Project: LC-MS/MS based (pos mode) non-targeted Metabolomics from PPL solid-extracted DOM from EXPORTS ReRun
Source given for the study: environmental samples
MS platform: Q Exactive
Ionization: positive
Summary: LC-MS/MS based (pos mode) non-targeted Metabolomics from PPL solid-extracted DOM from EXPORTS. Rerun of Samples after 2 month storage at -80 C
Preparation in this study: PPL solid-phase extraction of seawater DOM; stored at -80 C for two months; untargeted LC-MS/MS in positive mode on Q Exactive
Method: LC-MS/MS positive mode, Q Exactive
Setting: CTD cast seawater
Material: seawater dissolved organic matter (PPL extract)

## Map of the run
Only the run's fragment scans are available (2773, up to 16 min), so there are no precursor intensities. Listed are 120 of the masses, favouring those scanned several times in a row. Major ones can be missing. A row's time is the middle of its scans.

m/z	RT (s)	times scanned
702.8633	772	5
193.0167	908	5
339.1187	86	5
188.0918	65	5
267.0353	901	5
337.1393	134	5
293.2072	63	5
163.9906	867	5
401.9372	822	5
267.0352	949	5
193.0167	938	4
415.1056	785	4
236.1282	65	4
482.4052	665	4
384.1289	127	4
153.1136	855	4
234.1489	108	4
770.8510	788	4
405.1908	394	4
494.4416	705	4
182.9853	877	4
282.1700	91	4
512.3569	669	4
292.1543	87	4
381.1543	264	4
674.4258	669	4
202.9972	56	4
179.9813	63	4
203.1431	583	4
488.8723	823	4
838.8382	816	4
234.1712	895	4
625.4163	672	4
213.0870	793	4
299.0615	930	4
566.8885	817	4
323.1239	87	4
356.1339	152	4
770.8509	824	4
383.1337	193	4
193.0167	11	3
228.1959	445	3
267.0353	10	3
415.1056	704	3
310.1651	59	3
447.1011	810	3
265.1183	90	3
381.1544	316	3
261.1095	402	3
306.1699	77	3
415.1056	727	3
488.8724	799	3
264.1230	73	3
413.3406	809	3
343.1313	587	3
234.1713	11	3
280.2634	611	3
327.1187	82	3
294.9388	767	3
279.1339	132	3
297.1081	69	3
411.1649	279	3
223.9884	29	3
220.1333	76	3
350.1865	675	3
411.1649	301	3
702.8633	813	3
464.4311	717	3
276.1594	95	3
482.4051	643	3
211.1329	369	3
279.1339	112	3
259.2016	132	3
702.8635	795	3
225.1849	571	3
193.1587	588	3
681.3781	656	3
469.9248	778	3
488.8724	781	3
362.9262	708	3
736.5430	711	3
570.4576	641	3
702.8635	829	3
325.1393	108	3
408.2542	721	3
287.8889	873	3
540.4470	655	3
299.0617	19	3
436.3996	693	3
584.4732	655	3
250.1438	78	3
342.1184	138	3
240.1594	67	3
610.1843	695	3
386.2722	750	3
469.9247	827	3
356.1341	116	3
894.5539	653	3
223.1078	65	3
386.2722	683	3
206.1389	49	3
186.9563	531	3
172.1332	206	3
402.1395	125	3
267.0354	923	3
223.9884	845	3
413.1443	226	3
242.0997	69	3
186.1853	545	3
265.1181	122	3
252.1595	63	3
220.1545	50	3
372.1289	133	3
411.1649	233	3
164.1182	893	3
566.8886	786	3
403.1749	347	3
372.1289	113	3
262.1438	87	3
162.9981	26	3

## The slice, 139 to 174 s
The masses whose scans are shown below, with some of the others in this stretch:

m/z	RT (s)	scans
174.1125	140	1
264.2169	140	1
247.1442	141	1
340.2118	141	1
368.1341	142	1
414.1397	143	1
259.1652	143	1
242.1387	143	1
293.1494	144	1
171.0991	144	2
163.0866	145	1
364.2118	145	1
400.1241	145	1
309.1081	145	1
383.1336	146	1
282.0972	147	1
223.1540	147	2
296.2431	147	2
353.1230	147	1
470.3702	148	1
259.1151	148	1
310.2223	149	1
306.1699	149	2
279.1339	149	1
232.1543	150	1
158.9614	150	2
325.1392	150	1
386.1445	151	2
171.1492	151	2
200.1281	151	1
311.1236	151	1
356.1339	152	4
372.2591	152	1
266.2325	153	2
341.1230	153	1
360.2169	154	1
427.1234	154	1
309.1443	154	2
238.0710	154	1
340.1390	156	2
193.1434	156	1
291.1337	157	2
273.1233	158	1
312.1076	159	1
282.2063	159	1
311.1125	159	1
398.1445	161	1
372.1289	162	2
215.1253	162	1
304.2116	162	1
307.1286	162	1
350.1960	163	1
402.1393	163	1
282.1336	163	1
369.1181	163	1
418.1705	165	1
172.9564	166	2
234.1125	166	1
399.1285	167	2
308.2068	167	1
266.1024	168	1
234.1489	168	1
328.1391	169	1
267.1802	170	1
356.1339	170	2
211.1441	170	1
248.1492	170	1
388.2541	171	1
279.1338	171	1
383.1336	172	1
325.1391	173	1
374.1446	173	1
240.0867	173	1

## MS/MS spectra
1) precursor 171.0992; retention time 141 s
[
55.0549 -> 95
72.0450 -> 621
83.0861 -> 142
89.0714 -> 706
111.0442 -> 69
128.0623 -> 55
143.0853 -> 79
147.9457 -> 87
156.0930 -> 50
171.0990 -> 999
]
Low-mass fragments fit 111.0442 C6H7O2+. Formula: undetermined. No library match.

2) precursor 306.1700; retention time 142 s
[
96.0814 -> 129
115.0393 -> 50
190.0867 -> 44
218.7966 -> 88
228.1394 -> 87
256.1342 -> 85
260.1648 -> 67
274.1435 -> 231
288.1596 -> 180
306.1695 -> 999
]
Ion C17H24NO4+, likely [M+H]+ of C17H23NO4; structure open. Confidence 0.80.
Peaks: 96.0814: C6H10N+; 115.0393: C5H7O3+; 190.0867: C11H12NO2+; 228.1394: C15H18NO+; 256.1342: C16H18NO2+; 260.1648: C16H22NO2+; 288.1596: C17H22NO3+; 306.1695: precursor

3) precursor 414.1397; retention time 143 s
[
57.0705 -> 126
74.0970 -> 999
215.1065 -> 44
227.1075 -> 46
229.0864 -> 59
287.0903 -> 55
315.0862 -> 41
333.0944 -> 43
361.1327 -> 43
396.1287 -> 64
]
Ranked ion formulas (unconfirmed): C18H23F2N3O4P+ 0.72. If right, neutral C18H22F2N3O4P, [M+H]+. Assuming C18H23F2N3O4P+: assigned ions: 396.1287 C18H21F2N3O3P+, 361.1327 C18H22N2O4P+, 74.0970 C4H12N+, 57.0705 C4H9+. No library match.

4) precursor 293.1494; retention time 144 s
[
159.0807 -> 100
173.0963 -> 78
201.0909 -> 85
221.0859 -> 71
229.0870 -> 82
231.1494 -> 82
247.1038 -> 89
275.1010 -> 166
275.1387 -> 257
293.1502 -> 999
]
Ion C15H21N2O4+, likely [M+H]+ of C15H20N2O4; structure open. Confidence 0.70.
Peaks: 159.0807: C11H11O+; 173.0963: C12H13O+; 201.0909: C13H13O2+; 229.0870: C14H13O3+; 231.1494: C14H19N2O+; 293.1502: precursor

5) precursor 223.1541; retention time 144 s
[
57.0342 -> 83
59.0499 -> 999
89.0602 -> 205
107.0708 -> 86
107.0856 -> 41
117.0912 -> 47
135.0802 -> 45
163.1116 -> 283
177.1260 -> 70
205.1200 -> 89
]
Ion C10H23O5+, likely [M+H]+ of C10H22O5; structure open. Confidence 0.99.
Peaks: 57.0342: C3H5O+; 59.0499: C3H7O+; 89.0602: C4H9O2+; 107.0708: C4H11O3+; 107.0856: C8H11+; 117.0912: C6H13O2+; 135.0802: C9H11O+

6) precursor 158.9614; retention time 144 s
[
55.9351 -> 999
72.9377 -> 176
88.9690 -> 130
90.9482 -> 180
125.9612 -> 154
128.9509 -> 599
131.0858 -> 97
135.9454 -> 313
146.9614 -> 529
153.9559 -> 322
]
Likely salt cluster ion. Confidence 0.80.

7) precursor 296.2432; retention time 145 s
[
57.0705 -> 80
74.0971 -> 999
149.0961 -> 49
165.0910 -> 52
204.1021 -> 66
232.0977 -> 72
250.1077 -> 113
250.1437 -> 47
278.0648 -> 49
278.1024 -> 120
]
Low-mass fragments fit 74.0971 C4H12N+, 57.0705 C4H9+. Formula: undetermined. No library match.

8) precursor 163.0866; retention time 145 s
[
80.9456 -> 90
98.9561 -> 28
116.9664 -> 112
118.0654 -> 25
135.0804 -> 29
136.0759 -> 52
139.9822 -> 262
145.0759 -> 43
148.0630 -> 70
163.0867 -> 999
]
Tentative composition C9H11N2O+.

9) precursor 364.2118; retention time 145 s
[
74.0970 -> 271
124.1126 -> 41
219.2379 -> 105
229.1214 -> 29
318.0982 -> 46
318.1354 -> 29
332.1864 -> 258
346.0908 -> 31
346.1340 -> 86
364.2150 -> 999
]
Tentative composition C20H30NO5+. Confidence 0.75.
Peaks: 74.0970: C4H12N+; 124.1126: C8H14N+; 332.1864: C19H26NO4+; 364.2150: precursor

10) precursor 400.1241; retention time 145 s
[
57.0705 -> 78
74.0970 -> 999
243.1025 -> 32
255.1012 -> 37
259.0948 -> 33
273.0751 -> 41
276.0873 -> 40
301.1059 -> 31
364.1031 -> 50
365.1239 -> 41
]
Low-mass fragments fit 74.0970 C4H12N+, 57.0705 C4H9+. Formula: undetermined. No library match.

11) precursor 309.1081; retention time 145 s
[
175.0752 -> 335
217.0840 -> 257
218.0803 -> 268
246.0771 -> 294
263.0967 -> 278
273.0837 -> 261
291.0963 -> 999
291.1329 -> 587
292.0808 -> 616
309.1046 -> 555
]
Tentative composition C14H17N2O6+.

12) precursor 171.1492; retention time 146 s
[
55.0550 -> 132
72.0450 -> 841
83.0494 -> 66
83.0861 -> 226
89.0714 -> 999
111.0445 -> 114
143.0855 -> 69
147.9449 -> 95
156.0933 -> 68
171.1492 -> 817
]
[M+H]+ of C9H18N2O; best candidate, uncertain: 3-Cyclohexyl-1,1-dimethylurea, CN(C)C(=O)NC1CCCCC1. Confidence 0.51.
Peaks: 55.0550: C4H7+; 72.0450: C3H6NO+; 83.0494: C5H7O+; 83.0861: C6H11+; 89.0714: C3H9N2O+; 171.1492: precursor
Possible structures for C9H18N2O [M+H]+ (probability): 3-Cyclohexyl-1,1-dimethylurea, CN(C)C(=O)NC1CCCCC1 51%; not listed 49%

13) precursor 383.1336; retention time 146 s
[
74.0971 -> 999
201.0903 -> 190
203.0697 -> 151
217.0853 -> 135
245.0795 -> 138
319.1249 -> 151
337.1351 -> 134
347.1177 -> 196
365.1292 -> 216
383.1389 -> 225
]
Composition C18H23O9+; not identified further. A better scan would help confirm this.

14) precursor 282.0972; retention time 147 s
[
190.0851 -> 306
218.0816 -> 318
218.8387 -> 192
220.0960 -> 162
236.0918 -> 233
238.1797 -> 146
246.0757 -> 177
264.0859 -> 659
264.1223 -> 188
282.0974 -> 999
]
Tentative composition C13H16NO6+. The call may need more than this one scan.

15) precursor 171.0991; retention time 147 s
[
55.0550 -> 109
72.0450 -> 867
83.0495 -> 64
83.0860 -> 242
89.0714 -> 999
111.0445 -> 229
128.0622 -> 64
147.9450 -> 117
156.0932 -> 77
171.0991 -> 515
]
Low-mass fragments fit 111.0445 C6H7O2+. Formula: undetermined. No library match.

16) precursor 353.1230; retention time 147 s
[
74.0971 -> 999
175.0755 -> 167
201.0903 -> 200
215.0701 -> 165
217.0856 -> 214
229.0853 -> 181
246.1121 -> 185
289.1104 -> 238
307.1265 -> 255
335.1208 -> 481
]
Low-mass fragments fit 74.0971 C4H12N+. Formula: undetermined. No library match.

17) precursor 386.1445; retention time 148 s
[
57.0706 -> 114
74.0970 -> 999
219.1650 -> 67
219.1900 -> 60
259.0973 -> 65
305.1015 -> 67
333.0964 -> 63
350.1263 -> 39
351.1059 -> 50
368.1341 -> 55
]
Tentative composition C17H24NO9+. A better scan would help confirm this. Confidence 0.77.
Peaks: 57.0706: C4H9+; 259.0973: C15H15O4+; 368.1341: C17H22NO8+

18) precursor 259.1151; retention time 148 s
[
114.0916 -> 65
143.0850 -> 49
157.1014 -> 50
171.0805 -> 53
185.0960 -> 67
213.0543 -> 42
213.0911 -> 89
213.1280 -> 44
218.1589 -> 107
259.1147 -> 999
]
Composition C10H20NaO6+; not identified further. This ion alone may not settle the call.

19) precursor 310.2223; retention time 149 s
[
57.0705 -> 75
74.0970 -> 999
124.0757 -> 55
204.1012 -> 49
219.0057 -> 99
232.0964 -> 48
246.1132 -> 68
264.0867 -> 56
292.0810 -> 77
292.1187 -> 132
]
Tentative composition C14H32NO6+. Confidence 0.53.
Peaks: 57.0705: C4H9+; 74.0970: C4H12N+; 124.0757: C7H10NO+

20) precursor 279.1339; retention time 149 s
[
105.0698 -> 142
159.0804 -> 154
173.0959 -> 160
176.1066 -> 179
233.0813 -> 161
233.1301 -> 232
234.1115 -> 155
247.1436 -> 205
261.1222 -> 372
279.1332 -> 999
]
Tentative composition C14H19N2O4+. A better scan would help confirm this. Confidence 0.79.
Peaks: 105.0698: C8H9+; 159.0804: C11H11O+; 173.0959: C12H13O+; 176.1066: C11H14NO+; 233.0813: C13H13O4+; 279.1332: precursor

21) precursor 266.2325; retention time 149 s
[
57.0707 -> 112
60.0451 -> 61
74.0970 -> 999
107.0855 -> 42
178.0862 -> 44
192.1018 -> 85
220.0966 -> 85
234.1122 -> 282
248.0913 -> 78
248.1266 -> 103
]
Tentative composition C13H32NO4+. The call may need more than this one scan. Confidence 0.66.
Peaks: 57.0707: C4H9+; 107.0855: C8H11+

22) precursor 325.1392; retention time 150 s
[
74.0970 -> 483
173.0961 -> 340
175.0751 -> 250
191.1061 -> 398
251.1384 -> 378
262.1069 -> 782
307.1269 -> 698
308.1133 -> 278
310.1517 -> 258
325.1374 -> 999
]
Losses from the precursor: NH3 to 308.1133, C2H2O3 to 251.1384. Low-mass fragments fit 173.0961 C12H13O+, 74.0970 C4H12N+. Formula: undetermined. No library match.

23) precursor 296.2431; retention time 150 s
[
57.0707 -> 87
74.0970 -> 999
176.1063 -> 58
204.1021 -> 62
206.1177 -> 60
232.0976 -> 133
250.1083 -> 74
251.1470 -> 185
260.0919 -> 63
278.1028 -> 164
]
Low-mass fragments fit 74.0970 C4H12N+. Formula: undetermined. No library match.

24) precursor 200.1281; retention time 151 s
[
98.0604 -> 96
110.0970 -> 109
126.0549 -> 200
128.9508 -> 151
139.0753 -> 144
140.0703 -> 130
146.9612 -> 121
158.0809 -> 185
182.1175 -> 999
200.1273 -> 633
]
Composition C10H18NO3+; not identified further. Confidence 0.96.
Peaks: 98.0604: C5H8NO+; 110.0970: C7H12N+; 126.0549: C6H8NO2+; 139.0753: C8H11O2+; 140.0703: C7H10NO2+; 158.0809: C7H12NO3+; 182.1175: C10H16NO2+; 200.1273: precursor
Possible structures for C10H19NO4 [M+H-H2O]+ (probability): O=C(O)CCCCCCC(=O)NCCO (in silico) 8%; NCCOC(=O)CCCCCCC(=O)O (in silico) 3%; not listed 89%

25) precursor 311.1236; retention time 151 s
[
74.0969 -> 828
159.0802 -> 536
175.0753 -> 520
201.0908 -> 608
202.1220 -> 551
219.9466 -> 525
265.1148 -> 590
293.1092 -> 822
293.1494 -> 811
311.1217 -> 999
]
Tentative composition C14H19N2O6+. The call may need more than this one scan. Confidence 0.69.
Peaks: 74.0969: C4H12N+; 159.0802: C11H11O+; 175.0753: C11H11O2+; 201.0908: C13H13O2+; 311.1217: precursor

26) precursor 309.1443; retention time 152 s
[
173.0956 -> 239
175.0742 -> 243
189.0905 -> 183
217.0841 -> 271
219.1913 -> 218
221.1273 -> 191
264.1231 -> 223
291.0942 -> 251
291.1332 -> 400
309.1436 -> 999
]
Composition C15H21N2O5+; not identified further. A better scan would help confirm this. Confidence 0.97.
Peaks: 173.0956: C12H13O+; 264.1231: C14H18NO4+; 309.1436: precursor

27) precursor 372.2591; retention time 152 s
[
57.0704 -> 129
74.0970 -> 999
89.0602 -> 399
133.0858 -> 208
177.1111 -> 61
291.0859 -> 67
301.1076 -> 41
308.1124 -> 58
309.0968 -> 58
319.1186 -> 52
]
Tentative composition C16H38NO8+. Confidence 0.64.
Peaks: 57.0704: C4H9+; 89.0602: C4H9O2+; 133.0858: C6H13O3+

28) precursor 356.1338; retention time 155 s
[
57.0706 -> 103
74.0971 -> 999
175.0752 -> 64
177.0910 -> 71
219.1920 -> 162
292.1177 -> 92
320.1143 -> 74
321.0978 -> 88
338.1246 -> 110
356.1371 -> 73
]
Ion C16H22NO8+, likely [M+H]+ of C16H21NO8; structure open. A better scan would help confirm this. Confidence 0.80.
Peaks: 57.0706: C4H9+; 74.0971: C4H12N+; 175.0752: C11H11O2+; 177.0910: C11H13O2+; 320.1143: C16H18NO6+; 321.0978: C16H17O7+; 338.1246: C16H20NO7+; 356.1371: precursor

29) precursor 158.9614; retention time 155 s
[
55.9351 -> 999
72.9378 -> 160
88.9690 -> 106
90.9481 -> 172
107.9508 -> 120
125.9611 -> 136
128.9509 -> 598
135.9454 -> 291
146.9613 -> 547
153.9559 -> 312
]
Likely salt cluster ion. Confidence 0.80.

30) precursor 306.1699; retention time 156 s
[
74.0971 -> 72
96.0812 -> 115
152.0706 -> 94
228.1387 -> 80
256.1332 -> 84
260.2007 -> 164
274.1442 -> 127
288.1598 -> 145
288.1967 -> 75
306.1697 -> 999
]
Composition C17H24NO4+; not identified further. Confidence 0.96.
Peaks: 74.0971: C4H12N+; 96.0812: C6H10N+; 152.0706: C8H10NO2+; 228.1387: C15H18NO+; 256.1332: C16H18NO2+; 274.1442: C16H20NO3+; 288.1598: C17H22NO3+; 306.1697: precursor

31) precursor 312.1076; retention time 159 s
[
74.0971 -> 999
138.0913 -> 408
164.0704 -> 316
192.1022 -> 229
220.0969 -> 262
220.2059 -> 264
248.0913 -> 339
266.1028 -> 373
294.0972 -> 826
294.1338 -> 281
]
Ion C14H18NO7+, likely [M+H]+ of C14H17NO7; structure open. Confidence 0.85.
Peaks: 74.0971: C4H12N+; 138.0913: C8H12NO+; 164.0704: C9H10NO2+; 192.1022: C11H14NO2+; 220.0969: C12H14NO3+; 266.1028: C13H16NO5+; 294.0972: C14H16NO6+

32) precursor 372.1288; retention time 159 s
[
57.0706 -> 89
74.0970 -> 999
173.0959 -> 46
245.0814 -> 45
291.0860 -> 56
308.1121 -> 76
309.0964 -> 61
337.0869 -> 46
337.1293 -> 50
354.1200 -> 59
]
Tentative composition C16H22NO9+. Confidence 0.51.
Peaks: 57.0706: C4H9+; 173.0959: C12H13O+; 245.0814: C14H13O4+; 354.1200: C16H20NO8+

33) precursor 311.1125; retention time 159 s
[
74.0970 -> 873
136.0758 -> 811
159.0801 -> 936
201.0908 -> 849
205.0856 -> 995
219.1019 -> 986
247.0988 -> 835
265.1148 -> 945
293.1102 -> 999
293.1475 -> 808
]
Ion C15H19O7+, likely [M+H]+ of C15H18O7; structure open. Confidence 0.92.
Peaks: 159.0801: C11H11O+; 201.0908: C13H13O2+; 205.0856: C12H13O3+; 219.1019: C13H15O3+

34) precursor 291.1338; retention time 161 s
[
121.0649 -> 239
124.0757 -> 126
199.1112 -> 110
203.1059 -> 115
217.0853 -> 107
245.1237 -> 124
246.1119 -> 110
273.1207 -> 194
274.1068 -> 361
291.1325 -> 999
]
Losses from the precursor: CH3NO to 246.1119. Low-mass fragments fit 124.0757 C7H10NO+, 121.0649 C8H9O+. Formula: undetermined. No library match.

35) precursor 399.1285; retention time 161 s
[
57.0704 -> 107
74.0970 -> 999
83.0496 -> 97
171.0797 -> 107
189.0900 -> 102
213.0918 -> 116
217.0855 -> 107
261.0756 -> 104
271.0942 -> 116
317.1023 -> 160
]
Tentative composition C18H23O10+. A better scan would help confirm this. Some main peaks are unassigned, so the spectrum may be mixed.

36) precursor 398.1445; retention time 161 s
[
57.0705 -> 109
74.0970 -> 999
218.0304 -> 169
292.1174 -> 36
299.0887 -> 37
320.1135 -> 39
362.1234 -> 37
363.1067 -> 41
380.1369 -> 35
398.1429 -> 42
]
Composition C18H24NO9+; not identified further. This ion alone may not settle the call. Confidence 0.92.
Peaks: 57.0705: C4H9+; 74.0970: C4H12N+; 218.0304: C7H8NO7+; 398.1429: precursor

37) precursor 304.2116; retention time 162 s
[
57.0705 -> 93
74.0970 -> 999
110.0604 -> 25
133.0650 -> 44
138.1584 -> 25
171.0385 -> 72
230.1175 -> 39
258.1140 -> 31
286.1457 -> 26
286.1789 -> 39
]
Tentative composition C15H30NO5+. The call may need more than this one scan. Confidence 0.59.
Peaks: 57.0705: C4H9+; 133.0650: C9H9O+

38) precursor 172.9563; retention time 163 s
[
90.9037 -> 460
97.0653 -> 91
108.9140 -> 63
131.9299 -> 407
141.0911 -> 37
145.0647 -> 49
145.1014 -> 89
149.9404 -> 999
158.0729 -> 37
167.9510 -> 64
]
Likely inorganic or metal-containing ion. Confidence 0.80.

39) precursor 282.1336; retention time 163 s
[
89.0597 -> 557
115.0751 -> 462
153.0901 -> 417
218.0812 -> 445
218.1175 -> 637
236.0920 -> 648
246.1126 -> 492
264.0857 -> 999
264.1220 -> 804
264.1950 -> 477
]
Tentative composition C14H20NO5+. Confidence 0.88.
Peaks: 89.0597: C4H9O2+; 115.0751: C6H11O2+; 218.0812: C12H12NO3+; 218.1175: C13H16NO2+; 236.0920: C12H14NO4+; 246.1126: C14H16NO3+

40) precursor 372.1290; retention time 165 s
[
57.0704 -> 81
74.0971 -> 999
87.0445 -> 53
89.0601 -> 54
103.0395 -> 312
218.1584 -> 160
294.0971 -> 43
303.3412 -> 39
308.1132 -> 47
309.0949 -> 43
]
Composition C16H22NO9+; not identified further. Confidence 0.94.
Peaks: 57.0704: C4H9+; 87.0445: C4H7O2+; 89.0601: C4H9O2+; 103.0395: C4H7O3+; 294.0971: C14H16NO6+; 308.1132: C15H18NO6+

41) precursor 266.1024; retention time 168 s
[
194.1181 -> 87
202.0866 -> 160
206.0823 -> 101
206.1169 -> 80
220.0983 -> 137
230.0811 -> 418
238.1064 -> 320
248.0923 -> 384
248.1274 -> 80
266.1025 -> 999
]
Composition C13H16NO5+; not identified further. Confidence 0.99.
Peaks: 194.1181: C11H16NO2+; 202.0866: C12H12NO2+; 206.0823: C11H12NO3+; 220.0983: C12H14NO3+; 230.0811: C13H12NO3+; 248.0923: C13H14NO4+; 266.1025: precursor

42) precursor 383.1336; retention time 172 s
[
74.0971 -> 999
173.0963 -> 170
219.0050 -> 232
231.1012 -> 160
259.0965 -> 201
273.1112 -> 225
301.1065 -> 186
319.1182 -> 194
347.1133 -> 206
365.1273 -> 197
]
Composition C18H23O9+; not identified further. A better scan would help confirm this.

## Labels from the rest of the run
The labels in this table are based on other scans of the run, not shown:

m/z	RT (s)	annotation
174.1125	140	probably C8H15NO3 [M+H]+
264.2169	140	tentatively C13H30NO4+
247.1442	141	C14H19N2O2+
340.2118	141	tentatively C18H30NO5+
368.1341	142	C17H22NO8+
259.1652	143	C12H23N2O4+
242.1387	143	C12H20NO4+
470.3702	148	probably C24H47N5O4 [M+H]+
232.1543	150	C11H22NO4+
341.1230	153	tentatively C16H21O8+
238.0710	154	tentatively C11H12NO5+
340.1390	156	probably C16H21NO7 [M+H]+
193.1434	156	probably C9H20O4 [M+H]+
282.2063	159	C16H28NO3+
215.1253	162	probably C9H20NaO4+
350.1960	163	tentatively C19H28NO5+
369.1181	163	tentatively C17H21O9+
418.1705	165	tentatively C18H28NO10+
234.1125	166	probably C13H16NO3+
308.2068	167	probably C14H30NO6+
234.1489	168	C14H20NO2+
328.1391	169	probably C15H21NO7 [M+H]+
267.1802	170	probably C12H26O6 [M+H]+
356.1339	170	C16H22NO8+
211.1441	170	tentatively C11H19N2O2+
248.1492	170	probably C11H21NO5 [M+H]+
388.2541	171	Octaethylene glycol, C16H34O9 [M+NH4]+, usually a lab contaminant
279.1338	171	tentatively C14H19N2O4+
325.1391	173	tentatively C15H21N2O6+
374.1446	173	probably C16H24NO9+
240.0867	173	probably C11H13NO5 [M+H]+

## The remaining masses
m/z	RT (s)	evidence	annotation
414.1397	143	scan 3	not assigned
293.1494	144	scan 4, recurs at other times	probably C15H20N2O4 [M+H]+ (perhaps background, or a peak's tail)
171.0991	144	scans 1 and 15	not assigned
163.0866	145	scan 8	tentatively C9H11N2O+
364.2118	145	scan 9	tentatively C20H30NO5+
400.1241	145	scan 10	not assigned
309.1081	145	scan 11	tentatively C14H17N2O6+
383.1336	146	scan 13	probably C18H23O9+
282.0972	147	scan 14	tentatively C13H16NO6+
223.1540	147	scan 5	probably C10H22O5 [M+H]+
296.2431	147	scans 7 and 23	not assigned
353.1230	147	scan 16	not assigned
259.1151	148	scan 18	probably C10H20NaO6+
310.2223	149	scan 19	tentatively C14H32NO6+
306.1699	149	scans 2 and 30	probably C17H23NO4 [M+H]+
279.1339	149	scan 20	tentatively C14H19N2O4+
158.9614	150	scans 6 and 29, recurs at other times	probably a salt cluster ion (perhaps background, or a peak's tail)
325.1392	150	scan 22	not assigned
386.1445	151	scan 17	tentatively C17H24NO9+
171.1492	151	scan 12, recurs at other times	tentatively 3-Cyclohexyl-1,1-dimethylurea, C9H18N2O [M+H]+ (perhaps background, or a peak's tail)
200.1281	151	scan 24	C10H18NO3+
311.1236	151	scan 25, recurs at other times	tentatively C14H19N2O6+ (perhaps background, or a peak's tail)
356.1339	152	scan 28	probably C16H21NO8 [M+H]+
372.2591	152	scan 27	tentatively C16H38NO8+
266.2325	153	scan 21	tentatively C13H32NO4+
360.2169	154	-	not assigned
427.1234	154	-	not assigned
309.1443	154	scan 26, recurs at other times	probably C15H21N2O5+ (perhaps background, or a peak's tail)
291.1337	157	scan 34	not assigned
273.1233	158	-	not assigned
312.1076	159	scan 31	probably C14H17NO7 [M+H]+
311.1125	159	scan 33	probably C15H18O7 [M+H]+
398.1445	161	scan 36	probably C18H24NO9+
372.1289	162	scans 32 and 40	tentatively C16H22NO9+
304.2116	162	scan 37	tentatively C15H30NO5+
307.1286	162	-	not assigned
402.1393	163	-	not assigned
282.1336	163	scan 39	tentatively C14H20NO5+
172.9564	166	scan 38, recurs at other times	probably an inorganic or metal-containing ion (perhaps background, or a peak's tail)
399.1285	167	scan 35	tentatively C18H23O10+ (the spectrum may be mixed)
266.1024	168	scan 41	C13H16NO5+
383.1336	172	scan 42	probably C18H23O9+